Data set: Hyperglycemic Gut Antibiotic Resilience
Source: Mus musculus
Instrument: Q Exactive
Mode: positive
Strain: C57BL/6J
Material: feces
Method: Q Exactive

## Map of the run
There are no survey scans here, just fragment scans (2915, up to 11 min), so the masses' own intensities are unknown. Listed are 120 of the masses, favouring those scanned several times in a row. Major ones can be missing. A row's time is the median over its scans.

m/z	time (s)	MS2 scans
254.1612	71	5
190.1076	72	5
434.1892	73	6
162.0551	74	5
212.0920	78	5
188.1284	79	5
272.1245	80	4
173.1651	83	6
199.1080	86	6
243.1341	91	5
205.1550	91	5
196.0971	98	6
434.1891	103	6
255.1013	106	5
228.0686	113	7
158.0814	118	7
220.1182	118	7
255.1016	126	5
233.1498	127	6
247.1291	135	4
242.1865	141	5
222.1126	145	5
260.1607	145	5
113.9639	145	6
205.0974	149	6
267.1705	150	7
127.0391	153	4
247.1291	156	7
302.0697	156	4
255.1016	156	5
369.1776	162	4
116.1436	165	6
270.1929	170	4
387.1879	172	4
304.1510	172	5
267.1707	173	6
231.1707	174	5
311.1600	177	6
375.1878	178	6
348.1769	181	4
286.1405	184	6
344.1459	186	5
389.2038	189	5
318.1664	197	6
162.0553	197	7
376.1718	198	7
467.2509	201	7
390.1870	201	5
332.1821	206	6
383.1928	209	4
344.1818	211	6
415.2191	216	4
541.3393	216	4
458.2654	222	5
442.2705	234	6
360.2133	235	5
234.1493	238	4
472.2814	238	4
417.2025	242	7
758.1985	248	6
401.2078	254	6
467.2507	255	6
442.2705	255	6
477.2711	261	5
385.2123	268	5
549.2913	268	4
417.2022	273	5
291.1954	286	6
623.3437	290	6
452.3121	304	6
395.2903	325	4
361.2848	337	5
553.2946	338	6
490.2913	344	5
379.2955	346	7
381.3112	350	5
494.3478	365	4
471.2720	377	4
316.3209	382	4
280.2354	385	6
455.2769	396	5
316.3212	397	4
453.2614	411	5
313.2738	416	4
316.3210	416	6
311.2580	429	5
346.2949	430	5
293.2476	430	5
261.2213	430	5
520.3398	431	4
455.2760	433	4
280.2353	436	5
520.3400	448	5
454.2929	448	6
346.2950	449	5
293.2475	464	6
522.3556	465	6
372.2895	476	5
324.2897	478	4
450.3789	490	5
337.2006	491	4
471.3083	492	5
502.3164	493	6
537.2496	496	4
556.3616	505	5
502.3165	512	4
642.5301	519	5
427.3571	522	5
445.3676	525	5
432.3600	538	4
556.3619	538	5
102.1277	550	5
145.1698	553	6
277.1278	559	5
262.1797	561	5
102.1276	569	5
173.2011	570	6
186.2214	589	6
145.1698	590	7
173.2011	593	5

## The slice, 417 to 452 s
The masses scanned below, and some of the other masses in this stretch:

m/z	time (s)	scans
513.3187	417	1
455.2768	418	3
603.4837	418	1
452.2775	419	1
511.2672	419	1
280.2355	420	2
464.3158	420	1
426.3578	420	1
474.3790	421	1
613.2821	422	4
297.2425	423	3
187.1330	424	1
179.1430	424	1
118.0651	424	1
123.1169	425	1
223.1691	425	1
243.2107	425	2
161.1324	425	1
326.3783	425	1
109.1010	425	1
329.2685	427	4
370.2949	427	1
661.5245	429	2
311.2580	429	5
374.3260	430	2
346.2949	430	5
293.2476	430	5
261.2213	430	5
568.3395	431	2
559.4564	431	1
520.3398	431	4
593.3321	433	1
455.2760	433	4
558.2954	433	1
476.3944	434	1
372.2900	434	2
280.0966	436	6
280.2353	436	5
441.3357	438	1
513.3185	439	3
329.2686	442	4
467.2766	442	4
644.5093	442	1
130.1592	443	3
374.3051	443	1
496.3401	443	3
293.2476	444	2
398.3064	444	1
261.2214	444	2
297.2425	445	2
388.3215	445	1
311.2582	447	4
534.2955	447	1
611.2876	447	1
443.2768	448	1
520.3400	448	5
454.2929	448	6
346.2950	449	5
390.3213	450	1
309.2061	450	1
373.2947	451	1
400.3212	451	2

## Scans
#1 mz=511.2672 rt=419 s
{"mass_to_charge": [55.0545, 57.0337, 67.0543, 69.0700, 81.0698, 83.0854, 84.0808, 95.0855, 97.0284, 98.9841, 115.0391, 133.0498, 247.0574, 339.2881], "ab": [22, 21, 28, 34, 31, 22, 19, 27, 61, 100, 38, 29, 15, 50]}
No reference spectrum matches. No formula scored well. By mass alone: 115.0391 C5H7O3+, 97.0284 C5H5O2+, 95.0855 C7H11+, 84.0808 C5H10N+, 83.0854 C6H11+, 81.0698 C6H9+, 69.0700 C5H9+, 67.0543 C5H7+, 57.0337 C3H5O+, 55.0545 C4H7+. Often a marker: 84.0808 (lysine or pipecolate immonium); isomers are possible.

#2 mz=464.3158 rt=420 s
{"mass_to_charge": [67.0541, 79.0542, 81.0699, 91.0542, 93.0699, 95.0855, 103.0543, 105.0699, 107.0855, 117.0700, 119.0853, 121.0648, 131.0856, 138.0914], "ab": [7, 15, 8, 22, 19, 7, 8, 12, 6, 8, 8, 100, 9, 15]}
A weak lead: FA 22:6 amide of dopamine, C30H41NO3, [M+H]+. (p = 0.52).
Peaks:
  67.0541 = C5H7+
  79.0542 = C6H7+
  81.0699 = C6H9+
  91.0542 = C7H7+
  93.0699 = C7H9+
  95.0855 = C7H11+
  103.0543 = C8H7+
  105.0699 = C8H9+
  107.0855 = C8H11+
  117.0700 = C9H9+
  119.0853 = C9H11+
  121.0648 = C8H9O+
  131.0856 = C10H11+
  138.0914 = C8H12NO+

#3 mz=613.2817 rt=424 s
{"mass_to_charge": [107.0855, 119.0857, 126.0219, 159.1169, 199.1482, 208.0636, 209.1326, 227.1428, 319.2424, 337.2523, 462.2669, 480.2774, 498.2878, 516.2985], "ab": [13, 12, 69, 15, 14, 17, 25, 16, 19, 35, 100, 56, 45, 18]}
The ion is C26H49N2O10S2+. (p = 0.97). Class: Steroids and steroid derivatives.
Peaks:
  107.0855 = C8H11+
  119.0857 = C9H11+
  126.0219 = C2H8NO3S+
  159.1169 = C12H15+
  199.1482 = C15H19+
  208.0636 = C7H14NO4S+
  227.1428 = C16H19O+
  516.2985 = C26H46NO7S+ loss of H3NO3S

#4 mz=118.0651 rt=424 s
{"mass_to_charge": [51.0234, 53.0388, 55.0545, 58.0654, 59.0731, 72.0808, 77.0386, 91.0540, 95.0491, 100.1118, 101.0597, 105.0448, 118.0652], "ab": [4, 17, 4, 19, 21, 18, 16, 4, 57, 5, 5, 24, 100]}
The ion is C8H8N+.

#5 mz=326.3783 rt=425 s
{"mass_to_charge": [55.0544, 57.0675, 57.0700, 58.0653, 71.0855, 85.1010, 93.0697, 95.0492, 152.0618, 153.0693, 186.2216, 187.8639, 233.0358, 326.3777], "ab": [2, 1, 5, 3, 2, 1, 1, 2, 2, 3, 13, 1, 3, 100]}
Likely Didecyl-dimethylammonium, CCCCCCCCCC[N+](C)(C)CCCCCCCCCC or a close isomer (C22H48N, [M]+). (p = 0.83). Class: Organonitrogen compounds.
Peaks:
  55.0544 = C4H7+
  57.0700 = C4H9+
  58.0653 = C3H8N+
  71.0855 = C5H11+
  85.1010 = C6H13+
  186.2216 = C12H28N+
  326.3777 = C22H48N+ (precursor)
Candidates for C22H48N [M]+, with the chance of each:
  0.42 Didecyl-dimethylammonium, CCCCCCCCCC[N+](C)(C)CCCCCCCCCC
  0.58 something else

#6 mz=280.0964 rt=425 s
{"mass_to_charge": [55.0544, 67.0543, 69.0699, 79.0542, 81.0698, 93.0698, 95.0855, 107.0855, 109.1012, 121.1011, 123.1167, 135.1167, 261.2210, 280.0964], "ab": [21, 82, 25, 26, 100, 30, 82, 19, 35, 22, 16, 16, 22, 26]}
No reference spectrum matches. Ranked ion formulas (unconfirmed): C17H14NO3+, score 0.50. By mass alone: 121.1011 C9H13+, 109.1012 C8H13+, 107.0855 C8H11+, 95.0855 C7H11+, 93.0698 C7H9+, 81.0698 C6H9+, 79.0542 C6H7+, 69.0699 C5H9+, 67.0543 C5H7+, 55.0544 C4H7+.

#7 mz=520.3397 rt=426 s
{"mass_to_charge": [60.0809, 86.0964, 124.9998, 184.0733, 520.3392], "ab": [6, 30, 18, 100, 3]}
Level 3: LPC 18:2 | C26H50NO7P | [M+H]+.
Peaks:
  60.0809 = C3H10N+
  86.0964 = C5H12N+
  124.9998 = C2H6O4P+
  184.0733 = C5H15NO4P+
  520.3392 = C26H51NO7P+ (precursor)

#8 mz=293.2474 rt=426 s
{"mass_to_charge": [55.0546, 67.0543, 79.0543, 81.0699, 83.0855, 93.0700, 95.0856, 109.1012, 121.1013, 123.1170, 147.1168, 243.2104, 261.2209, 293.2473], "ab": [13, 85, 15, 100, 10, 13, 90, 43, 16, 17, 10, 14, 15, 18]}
A weak lead: FA 18:3 methyl ester, C19H32O2, [M+H]+. (p = 0.59).
Peaks:
  55.0546 = C4H7+
  67.0543 = C5H7+
  79.0543 = C6H7+
  81.0699 = C6H9+
  83.0855 = C6H11+
  93.0700 = C7H9+
  95.0856 = C7H11+
  109.1012 = C8H13+
  121.1013 = C9H13+
  123.1170 = C9H15+
  147.1168 = C11H15+
  243.2104 = C18H27+
  261.2209 = C18H29O+ loss of CH4O
  293.2473 = C19H33O2+ (precursor)

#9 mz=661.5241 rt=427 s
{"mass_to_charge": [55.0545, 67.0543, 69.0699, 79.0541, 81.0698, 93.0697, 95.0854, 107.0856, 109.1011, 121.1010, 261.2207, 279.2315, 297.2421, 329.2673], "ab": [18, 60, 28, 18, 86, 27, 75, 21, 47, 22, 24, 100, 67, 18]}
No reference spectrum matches. Ranked ion formulas (unconfirmed): C37H73O9+, score 0.80. If right, neutral C37H72O9, [M+H]+. If C37H73O9+: assigned ions: 329.2673 C19H37O4+, 297.2421 C18H33O3+, 279.2315 C18H31O2+, 261.2207 C18H29O+, 121.1010 C9H13+, 109.1011 C8H13+, 107.0856 C8H11+, 95.0854 C7H11+, 93.0697 C7H9+, 81.0698 C6H9+, 79.0541 C6H7+, 69.0699 C5H9+, 67.0543 C5H7+, 55.0545 C4H7+.

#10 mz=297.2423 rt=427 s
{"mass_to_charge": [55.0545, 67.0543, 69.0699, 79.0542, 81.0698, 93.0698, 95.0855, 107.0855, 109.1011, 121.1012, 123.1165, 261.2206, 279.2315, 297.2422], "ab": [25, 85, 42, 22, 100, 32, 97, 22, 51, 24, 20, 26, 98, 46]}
The ion is C18H33O3+. (p = 1.00).
Peaks:
  55.0545 = C4H7+
  67.0543 = C5H7+
  69.0699 = C5H9+
  79.0542 = C6H7+
  81.0698 = C6H9+
  93.0698 = C7H9+
  95.0855 = C7H11+
  107.0855 = C8H11+
  109.1011 = C8H13+
  121.1012 = C9H13+
  123.1165 = C9H15+
  261.2206 = C18H29O+ loss of 2 H2O
  279.2315 = C18H31O2+ loss of H2O
  297.2422 = C18H33O3+ (precursor)

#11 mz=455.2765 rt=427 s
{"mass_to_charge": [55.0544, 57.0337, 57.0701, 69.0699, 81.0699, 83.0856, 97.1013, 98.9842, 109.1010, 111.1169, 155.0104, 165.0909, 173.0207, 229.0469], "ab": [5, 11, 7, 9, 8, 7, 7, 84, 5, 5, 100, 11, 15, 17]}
The ion is C21H44O8P+. (p = 0.98). Class: Glycerophospholipids.
Peaks:
  55.0544 = C4H7+
  57.0337 = C3H5O+
  57.0701 = C4H9+
  69.0699 = C5H9+
  81.0699 = C6H9+
  83.0856 = C6H11+
  97.1013 = C7H13+
  98.9842 = H4O4P+
  109.1010 = C8H13+
  111.1169 = C8H15+
  155.0104 = C3H8O5P+
  165.0909 = C10H13O2+
  173.0207 = C3H10O6P+
  229.0469 = C6H14O7P+

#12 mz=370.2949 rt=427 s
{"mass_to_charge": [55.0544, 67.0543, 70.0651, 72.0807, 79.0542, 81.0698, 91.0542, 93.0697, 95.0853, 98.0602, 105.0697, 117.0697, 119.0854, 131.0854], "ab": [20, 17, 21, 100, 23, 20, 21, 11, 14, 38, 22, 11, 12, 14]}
The ion is C21H40NO4+. (p = 0.97).
Peaks:
  55.0544 = C4H7+
  67.0543 = C5H7+
  70.0651 = C4H8N+
  72.0807 = C4H10N+
  79.0542 = C6H7+
  81.0698 = C6H9+
  91.0542 = C7H7+
  93.0697 = C7H9+
  95.0853 = C7H11+
  98.0602 = C5H8NO+
  105.0697 = C8H9+
  117.0697 = C9H9+
  119.0854 = C9H11+
  131.0854 = C10H11+

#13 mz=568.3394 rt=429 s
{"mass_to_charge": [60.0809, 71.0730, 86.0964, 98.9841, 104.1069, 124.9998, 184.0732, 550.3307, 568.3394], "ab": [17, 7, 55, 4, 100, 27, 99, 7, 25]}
Level 3: LPC 22:6 | C30H50NO7P | [M+H]+.
Peaks:
  60.0809 = C3H10N+
  86.0964 = C5H12N+
  104.1069 = C5H14NO+
  124.9998 = C2H6O4P+
  184.0732 = C5H15NO4P+
  550.3307 = C30H49NO6P+ loss of H2O
  568.3394 = C30H51NO7P+ (precursor)

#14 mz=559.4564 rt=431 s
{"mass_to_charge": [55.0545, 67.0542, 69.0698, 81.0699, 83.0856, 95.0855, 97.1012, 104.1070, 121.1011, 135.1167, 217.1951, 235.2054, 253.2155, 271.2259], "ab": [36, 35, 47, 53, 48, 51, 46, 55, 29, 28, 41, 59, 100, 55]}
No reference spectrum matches. No formula scored well. By mass alone: 135.1167 C10H15+, 121.1011 C9H13+, 104.1070 C5H14NO+, 97.1012 C7H13+, 95.0855 C7H11+, 83.0856 C6H11+, 81.0699 C6H9+, 69.0698 C5H9+, 67.0542 C5H7+, 55.0545 C4H7+. Often a marker: 104.1070 (choline); isomers are possible.

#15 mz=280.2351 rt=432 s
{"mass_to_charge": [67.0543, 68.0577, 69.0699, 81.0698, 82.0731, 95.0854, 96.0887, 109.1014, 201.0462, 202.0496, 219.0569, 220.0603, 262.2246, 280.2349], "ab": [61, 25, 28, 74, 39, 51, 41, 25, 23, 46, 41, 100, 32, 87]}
The ion is C18H31O2+. The selected precursor is its M+1 isotope peak.

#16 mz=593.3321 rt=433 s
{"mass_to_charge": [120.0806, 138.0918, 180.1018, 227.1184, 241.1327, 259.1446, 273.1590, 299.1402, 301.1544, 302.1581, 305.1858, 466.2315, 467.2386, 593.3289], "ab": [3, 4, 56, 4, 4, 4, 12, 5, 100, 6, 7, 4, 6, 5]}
C33H45N4O6+; most likely C33H44N4O6 as [M+H]+. No structure assigned. (p = 0.86). Class: Tetrapyrroles and derivatives.
Peaks:
  180.1018 = C10H14NO2+
  273.1590 = C16H21N2O2+
  299.1402 = C17H19N2O3+
  301.1544 = C17H21N2O3+
  305.1858 = C17H25N2O3+
  593.3289 = C33H45N4O6+ (precursor)

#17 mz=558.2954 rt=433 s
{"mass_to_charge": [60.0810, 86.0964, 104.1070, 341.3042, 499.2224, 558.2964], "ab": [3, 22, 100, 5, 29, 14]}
Appears at about the same time as scan 7, and the two masses fit one molecule, C26H50NO7P, as [M+H]+ there and [M+K]+ here. A weak lead: LPC 18:2, C26H50NO7P, [M+K]+. (p = 0.57).
Peaks:
  86.0964 = C5H12N+
  104.1070 = C5H14NO+
  341.3042 = C21H41O3+
  499.2224 = C23H41KO7P+ loss of C3H9N
  558.2964 = C26H50KNO7P+ (precursor)

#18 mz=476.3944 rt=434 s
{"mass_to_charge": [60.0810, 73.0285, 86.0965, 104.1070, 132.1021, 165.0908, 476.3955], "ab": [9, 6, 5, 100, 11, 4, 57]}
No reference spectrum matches. Ranked ion formulas (unconfirmed): C26H54NO6+, score 0.81. By mass alone: 132.1021 C6H14NO2+, 104.1070 C5H14NO+, 86.0965 C5H12N+, 73.0285 C3H5O2+, 60.0810 C3H10N+. Often a marker: 104.1070 (choline); isomers are possible.

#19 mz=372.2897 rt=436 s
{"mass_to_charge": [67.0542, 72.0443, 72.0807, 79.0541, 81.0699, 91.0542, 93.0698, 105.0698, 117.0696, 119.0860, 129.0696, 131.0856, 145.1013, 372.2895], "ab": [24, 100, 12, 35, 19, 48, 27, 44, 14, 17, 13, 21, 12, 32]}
The ion is C24H38NO2+. (p = 0.95).
Peaks:
  67.0542 = C5H7+
  72.0443 = C3H6NO+
  72.0807 = C4H10N+
  79.0541 = C6H7+
  81.0699 = C6H9+
  91.0542 = C7H7+
  93.0698 = C7H9+
  105.0698 = C8H9+
  117.0696 = C9H9+
  119.0860 = C9H11+
  129.0696 = C10H9+
  131.0856 = C10H11+
  145.1013 = C11H13+
  372.2895 = C24H38NO2+ (precursor)

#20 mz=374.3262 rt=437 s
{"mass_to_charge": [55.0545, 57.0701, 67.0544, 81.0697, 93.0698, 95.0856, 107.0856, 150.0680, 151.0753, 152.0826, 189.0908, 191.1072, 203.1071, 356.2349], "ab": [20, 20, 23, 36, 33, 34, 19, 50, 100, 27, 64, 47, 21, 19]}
Precursor ion composition C21H44NO4+; no structure assigned.
Peaks:
  55.0545 = C4H7+
  57.0701 = C4H9+
  67.0544 = C5H7+
  81.0697 = C6H9+
  93.0698 = C7H9+
  95.0856 = C7H11+
  107.0856 = C8H11+
  151.0753 = C9H11O2+
  152.0826 = C9H12O2+•

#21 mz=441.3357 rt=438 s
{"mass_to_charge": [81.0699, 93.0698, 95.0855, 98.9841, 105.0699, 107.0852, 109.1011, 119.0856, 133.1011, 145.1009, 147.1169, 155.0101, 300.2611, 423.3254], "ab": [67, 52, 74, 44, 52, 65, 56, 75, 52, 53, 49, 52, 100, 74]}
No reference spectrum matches. No formula scored well. Losses from the precursor: H2O to 423.3254. By mass alone: 147.1169 C11H15+, 145.1009 C11H13+, 133.1011 C10H13+, 119.0856 C9H11+, 109.1011 C8H13+, 107.0852 C8H11+, 105.0699 C8H9+, 95.0855 C7H11+, 93.0698 C7H9+, 81.0699 C6H9+.

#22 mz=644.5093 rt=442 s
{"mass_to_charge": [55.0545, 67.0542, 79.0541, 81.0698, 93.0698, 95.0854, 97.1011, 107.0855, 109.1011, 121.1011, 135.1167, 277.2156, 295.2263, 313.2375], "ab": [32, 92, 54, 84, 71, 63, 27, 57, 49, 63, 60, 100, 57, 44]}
C36H70NO8+; most likely C36H66O8 as [M+NH4]+. No structure assigned. (p = 0.95). Class: Fatty Acyls.
Peaks:
  55.0545 = C4H7+
  67.0542 = C5H7+
  79.0541 = C6H7+
  81.0698 = C6H9+
  93.0698 = C7H9+
  95.0854 = C7H11+
  97.1011 = C7H13+
  107.0855 = C8H11+
  109.1011 = C8H13+
  121.1011 = C9H13+
  135.1167 = C10H15+
  277.2156 = C18H29O2+
  295.2263 = C18H31O3+
  313.2375 = C18H33O4+

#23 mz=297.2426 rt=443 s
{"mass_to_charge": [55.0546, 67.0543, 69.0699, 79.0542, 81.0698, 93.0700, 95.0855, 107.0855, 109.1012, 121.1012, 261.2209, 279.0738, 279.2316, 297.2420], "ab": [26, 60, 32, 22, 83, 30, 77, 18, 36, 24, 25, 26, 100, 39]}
The ion is C18H33O3+. (p = 1.00).
Peaks:
  55.0546 = C4H7+
  67.0543 = C5H7+
  69.0699 = C5H9+
  79.0542 = C6H7+
  81.0698 = C6H9+
  93.0700 = C7H9+
  95.0855 = C7H11+
  107.0855 = C8H11+
  109.1012 = C8H13+
  121.1012 = C9H13+
  261.2209 = C18H29O+ loss of 2 H2O
  279.2316 = C18H31O2+ loss of H2O
  297.2420 = C18H33O3+ (precursor)

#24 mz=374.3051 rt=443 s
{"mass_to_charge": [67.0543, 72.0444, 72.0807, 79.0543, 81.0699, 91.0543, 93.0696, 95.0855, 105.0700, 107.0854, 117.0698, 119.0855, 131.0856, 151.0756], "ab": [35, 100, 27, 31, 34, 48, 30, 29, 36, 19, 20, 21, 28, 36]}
Best ion formula, uncertain: C24H40NO2+. (p = 0.74).
Peaks:
  67.0543 = C5H7+
  72.0444 = C3H6NO+
  72.0807 = C4H10N+
  79.0543 = C6H7+
  81.0699 = C6H9+
  91.0543 = C7H7+
  93.0696 = C7H9+
  95.0855 = C7H11+
  105.0700 = C8H9+
  107.0854 = C8H11+
  117.0698 = C9H9+
  119.0855 = C9H11+
  131.0856 = C10H11+
  151.0756 = C9H11O2+

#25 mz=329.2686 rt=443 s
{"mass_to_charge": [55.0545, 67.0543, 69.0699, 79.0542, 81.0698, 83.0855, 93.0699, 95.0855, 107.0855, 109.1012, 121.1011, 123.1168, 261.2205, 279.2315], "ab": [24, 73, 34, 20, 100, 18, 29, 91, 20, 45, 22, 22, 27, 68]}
C19H37O4+; most likely C19H36O4 as [M+H]+. No structure assigned. (p = 0.87).
Peaks:
  55.0545 = C4H7+
  67.0543 = C5H7+
  69.0699 = C5H9+
  79.0542 = C6H7+
  81.0698 = C6H9+
  83.0855 = C6H11+
  93.0699 = C7H9+
  95.0855 = C7H11+
  107.0855 = C8H11+
  109.1012 = C8H13+
  121.1011 = C9H13+
  123.1168 = C9H15+
  261.2205 = C18H29O+
  279.2315 = C18H31O2+

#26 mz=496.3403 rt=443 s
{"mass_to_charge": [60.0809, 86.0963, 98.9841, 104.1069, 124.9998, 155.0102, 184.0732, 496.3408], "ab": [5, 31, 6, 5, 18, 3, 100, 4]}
lysophosphatidylcholine; LPC 16:0; C24H50NO7P; [M+H]+.
Peaks:
  60.0809 = C3H10N+
  86.0963 = C5H12N+
  98.9841 = H4O4P+
  104.1069 = C5H14NO+
  124.9998 = C2H6O4P+
  184.0732 = C5H15NO4P+
  496.3408 = C24H51NO7P+ (precursor)

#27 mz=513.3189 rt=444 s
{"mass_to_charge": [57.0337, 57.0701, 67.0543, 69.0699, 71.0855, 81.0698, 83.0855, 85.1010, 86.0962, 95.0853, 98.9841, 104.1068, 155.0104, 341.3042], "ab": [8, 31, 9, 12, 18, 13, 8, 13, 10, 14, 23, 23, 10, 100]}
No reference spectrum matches. No formula scored well. By mass alone: 104.1068 C5H14NO+, 95.0853 C7H11+, 86.0962 C5H12N+, 85.1010 C6H13+, 83.0855 C6H11+, 81.0698 C6H9+, 71.0855 C5H11+, 69.0699 C5H9+, 67.0543 C5H7+, 57.0701 C4H9+, 57.0337 C3H5O+. Often a marker: 104.1068 (choline); isomers are possible.

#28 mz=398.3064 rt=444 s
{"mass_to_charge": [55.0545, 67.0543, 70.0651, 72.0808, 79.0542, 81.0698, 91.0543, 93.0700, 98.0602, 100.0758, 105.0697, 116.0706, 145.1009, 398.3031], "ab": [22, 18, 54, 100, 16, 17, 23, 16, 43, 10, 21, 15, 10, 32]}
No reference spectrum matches. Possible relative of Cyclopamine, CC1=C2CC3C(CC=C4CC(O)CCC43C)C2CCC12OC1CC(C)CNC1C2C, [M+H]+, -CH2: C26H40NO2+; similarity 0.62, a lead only. Ranked ion formulas (unconfirmed): C26H40NO2+, score 0.78. If C26H40NO2+: assigned ions: 145.1009 C11H13+, 116.0706 C5H10NO2+, 105.0697 C8H9+, 100.0758 C5H10NO+, 98.0602 C5H8NO+, 93.0700 C7H9+, 91.0543 C7H7+, 81.0698 C6H9+, 79.0542 C6H7+, 72.0808 C4H10N+, 70.0651 C4H8N+, 67.0543 C5H7+, 55.0545 C4H7+.

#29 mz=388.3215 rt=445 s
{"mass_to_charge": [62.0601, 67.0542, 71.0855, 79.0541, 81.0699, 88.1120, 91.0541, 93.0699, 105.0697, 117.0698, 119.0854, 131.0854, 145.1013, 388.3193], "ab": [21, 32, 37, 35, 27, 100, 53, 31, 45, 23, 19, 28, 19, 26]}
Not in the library, but it fragments like *NCCCCC with * = one 20:5 acyl chain offset by +15.9949 = +O. 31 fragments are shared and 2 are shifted. So [M+H]+ of C25H41NO2. Most simply an extra oxygen (hydroxylated or oxidized form), position undetermined. The link is tentative.
Peaks:
  67.0542 = C5H7+
  71.0855 = C5H11+
  79.0541 = C6H7+
  81.0699 = C6H9+
  88.1120 = C5H14N+
  91.0541 = C7H7+
  93.0699 = C7H9+
  105.0697 = C8H9+
  117.0698 = C9H9+
  119.0854 = C9H11+
  131.0854 = C10H11+
  145.1013 = C11H13+
  388.3193 = C25H42NO2+ (precursor)

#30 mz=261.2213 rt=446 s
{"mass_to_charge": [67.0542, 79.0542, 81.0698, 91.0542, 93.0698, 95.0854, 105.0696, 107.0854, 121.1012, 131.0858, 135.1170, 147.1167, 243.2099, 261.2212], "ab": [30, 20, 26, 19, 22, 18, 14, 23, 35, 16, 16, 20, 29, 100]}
The ion is C18H29O+. (p = 1.00).
Peaks:
  67.0542 = C5H7+
  79.0542 = C6H7+
  81.0698 = C6H9+
  91.0542 = C7H7+
  93.0698 = C7H9+
  95.0854 = C7H11+
  105.0696 = C8H9+
  107.0854 = C8H11+
  121.1012 = C9H13+
  131.0858 = C10H11+
  135.1170 = C10H15+
  147.1167 = C11H15+
  243.2099 = C18H27+ loss of H2O
  261.2212 = C18H29O+ (precursor)

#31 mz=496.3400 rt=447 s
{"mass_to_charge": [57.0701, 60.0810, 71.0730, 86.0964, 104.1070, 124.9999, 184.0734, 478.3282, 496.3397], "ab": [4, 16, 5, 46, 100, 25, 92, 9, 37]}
Fragments are those of a lysophosphatidylcholine. Mass fits LPC 16:0, C24H50NO7P, as [M+H]+. Branching and the place of the chain on the backbone are not determined.
Peaks:
  60.0810 = C3H10N+
  86.0964 = C5H12N+
  104.1070 = C5H14NO+
  124.9999 = C2H6O4P+
  184.0734 = C5H15NO4P+
  478.3282 = C24H49NO6P+ loss of H2O
  496.3397 = C24H51NO7P+ (precursor)

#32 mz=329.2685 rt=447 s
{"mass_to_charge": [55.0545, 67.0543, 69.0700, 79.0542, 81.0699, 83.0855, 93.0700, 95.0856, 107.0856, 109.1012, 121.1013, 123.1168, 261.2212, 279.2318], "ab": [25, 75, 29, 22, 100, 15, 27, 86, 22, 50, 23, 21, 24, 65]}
C19H37O4+; most likely C19H36O4 as [M+H]+. No structure assigned. (p = 0.87).
Peaks:
  55.0545 = C4H7+
  67.0543 = C5H7+
  69.0700 = C5H9+
  79.0542 = C6H7+
  81.0699 = C6H9+
  83.0855 = C6H11+
  93.0700 = C7H9+
  95.0856 = C7H11+
  107.0856 = C8H11+
  109.1012 = C8H13+
  121.1013 = C9H13+
  123.1168 = C9H15+
  261.2212 = C18H29O+
  279.2318 = C18H31O2+

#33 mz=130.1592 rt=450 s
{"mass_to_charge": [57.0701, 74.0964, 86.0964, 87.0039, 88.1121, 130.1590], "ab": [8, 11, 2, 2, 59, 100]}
The ion is C8H20N+. (p = 1.00). Class: Organonitrogen compounds.
Peaks:
  57.0701 = C4H9+ loss of C4H11N
  74.0964 = C4H12N+ loss of C4H8
  88.1121 = C5H14N+ loss of C3H6
  130.1590 = C8H20N+ (precursor)

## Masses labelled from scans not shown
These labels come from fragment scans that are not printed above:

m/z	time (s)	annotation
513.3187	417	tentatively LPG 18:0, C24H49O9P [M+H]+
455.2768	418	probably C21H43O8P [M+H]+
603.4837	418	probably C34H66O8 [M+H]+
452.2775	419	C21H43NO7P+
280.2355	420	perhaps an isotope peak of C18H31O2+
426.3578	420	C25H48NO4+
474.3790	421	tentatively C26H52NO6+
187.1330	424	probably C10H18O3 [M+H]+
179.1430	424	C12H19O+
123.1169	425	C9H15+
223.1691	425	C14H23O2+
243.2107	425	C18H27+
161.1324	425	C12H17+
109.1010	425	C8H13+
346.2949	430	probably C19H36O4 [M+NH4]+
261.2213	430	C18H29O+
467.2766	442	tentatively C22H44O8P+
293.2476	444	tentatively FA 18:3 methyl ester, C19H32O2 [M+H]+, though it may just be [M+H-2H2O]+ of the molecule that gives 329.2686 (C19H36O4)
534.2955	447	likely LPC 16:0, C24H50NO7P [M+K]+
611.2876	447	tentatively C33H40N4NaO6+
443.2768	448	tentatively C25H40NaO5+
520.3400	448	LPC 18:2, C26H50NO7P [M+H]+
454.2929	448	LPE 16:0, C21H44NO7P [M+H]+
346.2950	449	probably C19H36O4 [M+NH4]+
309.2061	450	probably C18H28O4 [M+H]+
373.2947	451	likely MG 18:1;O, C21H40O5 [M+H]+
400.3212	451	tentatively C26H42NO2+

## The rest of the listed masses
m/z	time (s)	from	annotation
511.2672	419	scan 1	not assigned
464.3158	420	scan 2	tentatively FA 22:6 amide of dopamine, C30H41NO3 [M+H]+
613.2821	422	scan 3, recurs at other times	C26H49N2O10S2+ (perhaps background, or a peak's tail)
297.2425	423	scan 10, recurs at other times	C18H33O3+ (perhaps background, or a peak's tail)
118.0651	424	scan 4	probably C8H8N+
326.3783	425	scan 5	likely Didecyl-dimethylammonium or an isomer, C22H48N [M]+, usually a lab contaminant
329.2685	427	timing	probably [M+H]+ of the molecule that gives 346.2949 (C19H36O4)
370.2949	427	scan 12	C21H40NO4+
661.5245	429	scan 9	not assigned
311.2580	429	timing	probably [M+H-H2O]+ of the molecule that gives 346.2949 (C19H36O4)
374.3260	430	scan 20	C21H44NO4+
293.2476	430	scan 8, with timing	tentatively FA 18:3 methyl ester, C19H32O2 [M+H]+, though it may just be [M+H-2H2O]+ of the molecule that gives 346.2949 (C19H36O4)
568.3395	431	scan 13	LPC 22:6, C30H50NO7P [M+H]+
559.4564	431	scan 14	not assigned
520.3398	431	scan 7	LPC 18:2, C26H50NO7P [M+H]+
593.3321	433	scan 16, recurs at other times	probably C33H44N4O6 [M+H]+ (perhaps background, or a peak's tail)
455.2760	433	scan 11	C21H44O8P+
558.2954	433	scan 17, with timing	probably [M+K]+ of the molecule that gives 520.3398 (LPC 18:2)
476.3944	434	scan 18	not assigned
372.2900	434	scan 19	C24H38NO2+
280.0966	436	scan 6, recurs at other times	not assigned (perhaps background, or a peak's tail)
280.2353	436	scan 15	perhaps an isotope peak of C18H31O2+
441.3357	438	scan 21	not assigned
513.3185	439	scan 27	not assigned
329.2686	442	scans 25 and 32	probably C19H36O4 [M+H]+
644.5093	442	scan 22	probably C36H66O8 [M+NH4]+
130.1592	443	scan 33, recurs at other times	C8H20N+ (perhaps background, or a peak's tail)
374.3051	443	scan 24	tentatively C24H40NO2+
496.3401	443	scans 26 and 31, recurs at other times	LPC 16:0, C24H50NO7P [M+H]+ (perhaps background, or a peak's tail)
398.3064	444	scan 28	not assigned
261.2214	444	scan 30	C18H29O+
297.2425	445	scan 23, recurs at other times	C18H33O3+ (perhaps background, or a peak's tail)
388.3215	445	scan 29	probably C25H41NO2 [M+H]+
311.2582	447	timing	probably [M+H-H2O]+ of the molecule that gives 346.2950 (C19H36O4)
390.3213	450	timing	probably [M+NH4]+ of the molecule that gives 373.2947 (likely MG 18:1;O)

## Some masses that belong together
- At 430 s, 3 masses probably come from one molecule, C19H36O4: 346.2949 [M+NH4]+, 329.2685 [M+H]+ and 311.2580 [M+H-H2O]+.
- At 431 s, 2 masses probably come from one molecule, LPC 18:2 (C26H50NO7P): 520.3398 [M+H]+ and 558.2954 [M+K]+.
- At 449 s, 2 masses probably come from one molecule, C19H36O4: 346.2950 [M+NH4]+ and 311.2582 [M+H-H2O]+.
- At 451 s, 2 masses probably come from one molecule, likely MG 18:1;O (C21H40O5): 373.2947 [M+H]+ and 390.3213 [M+NH4]+.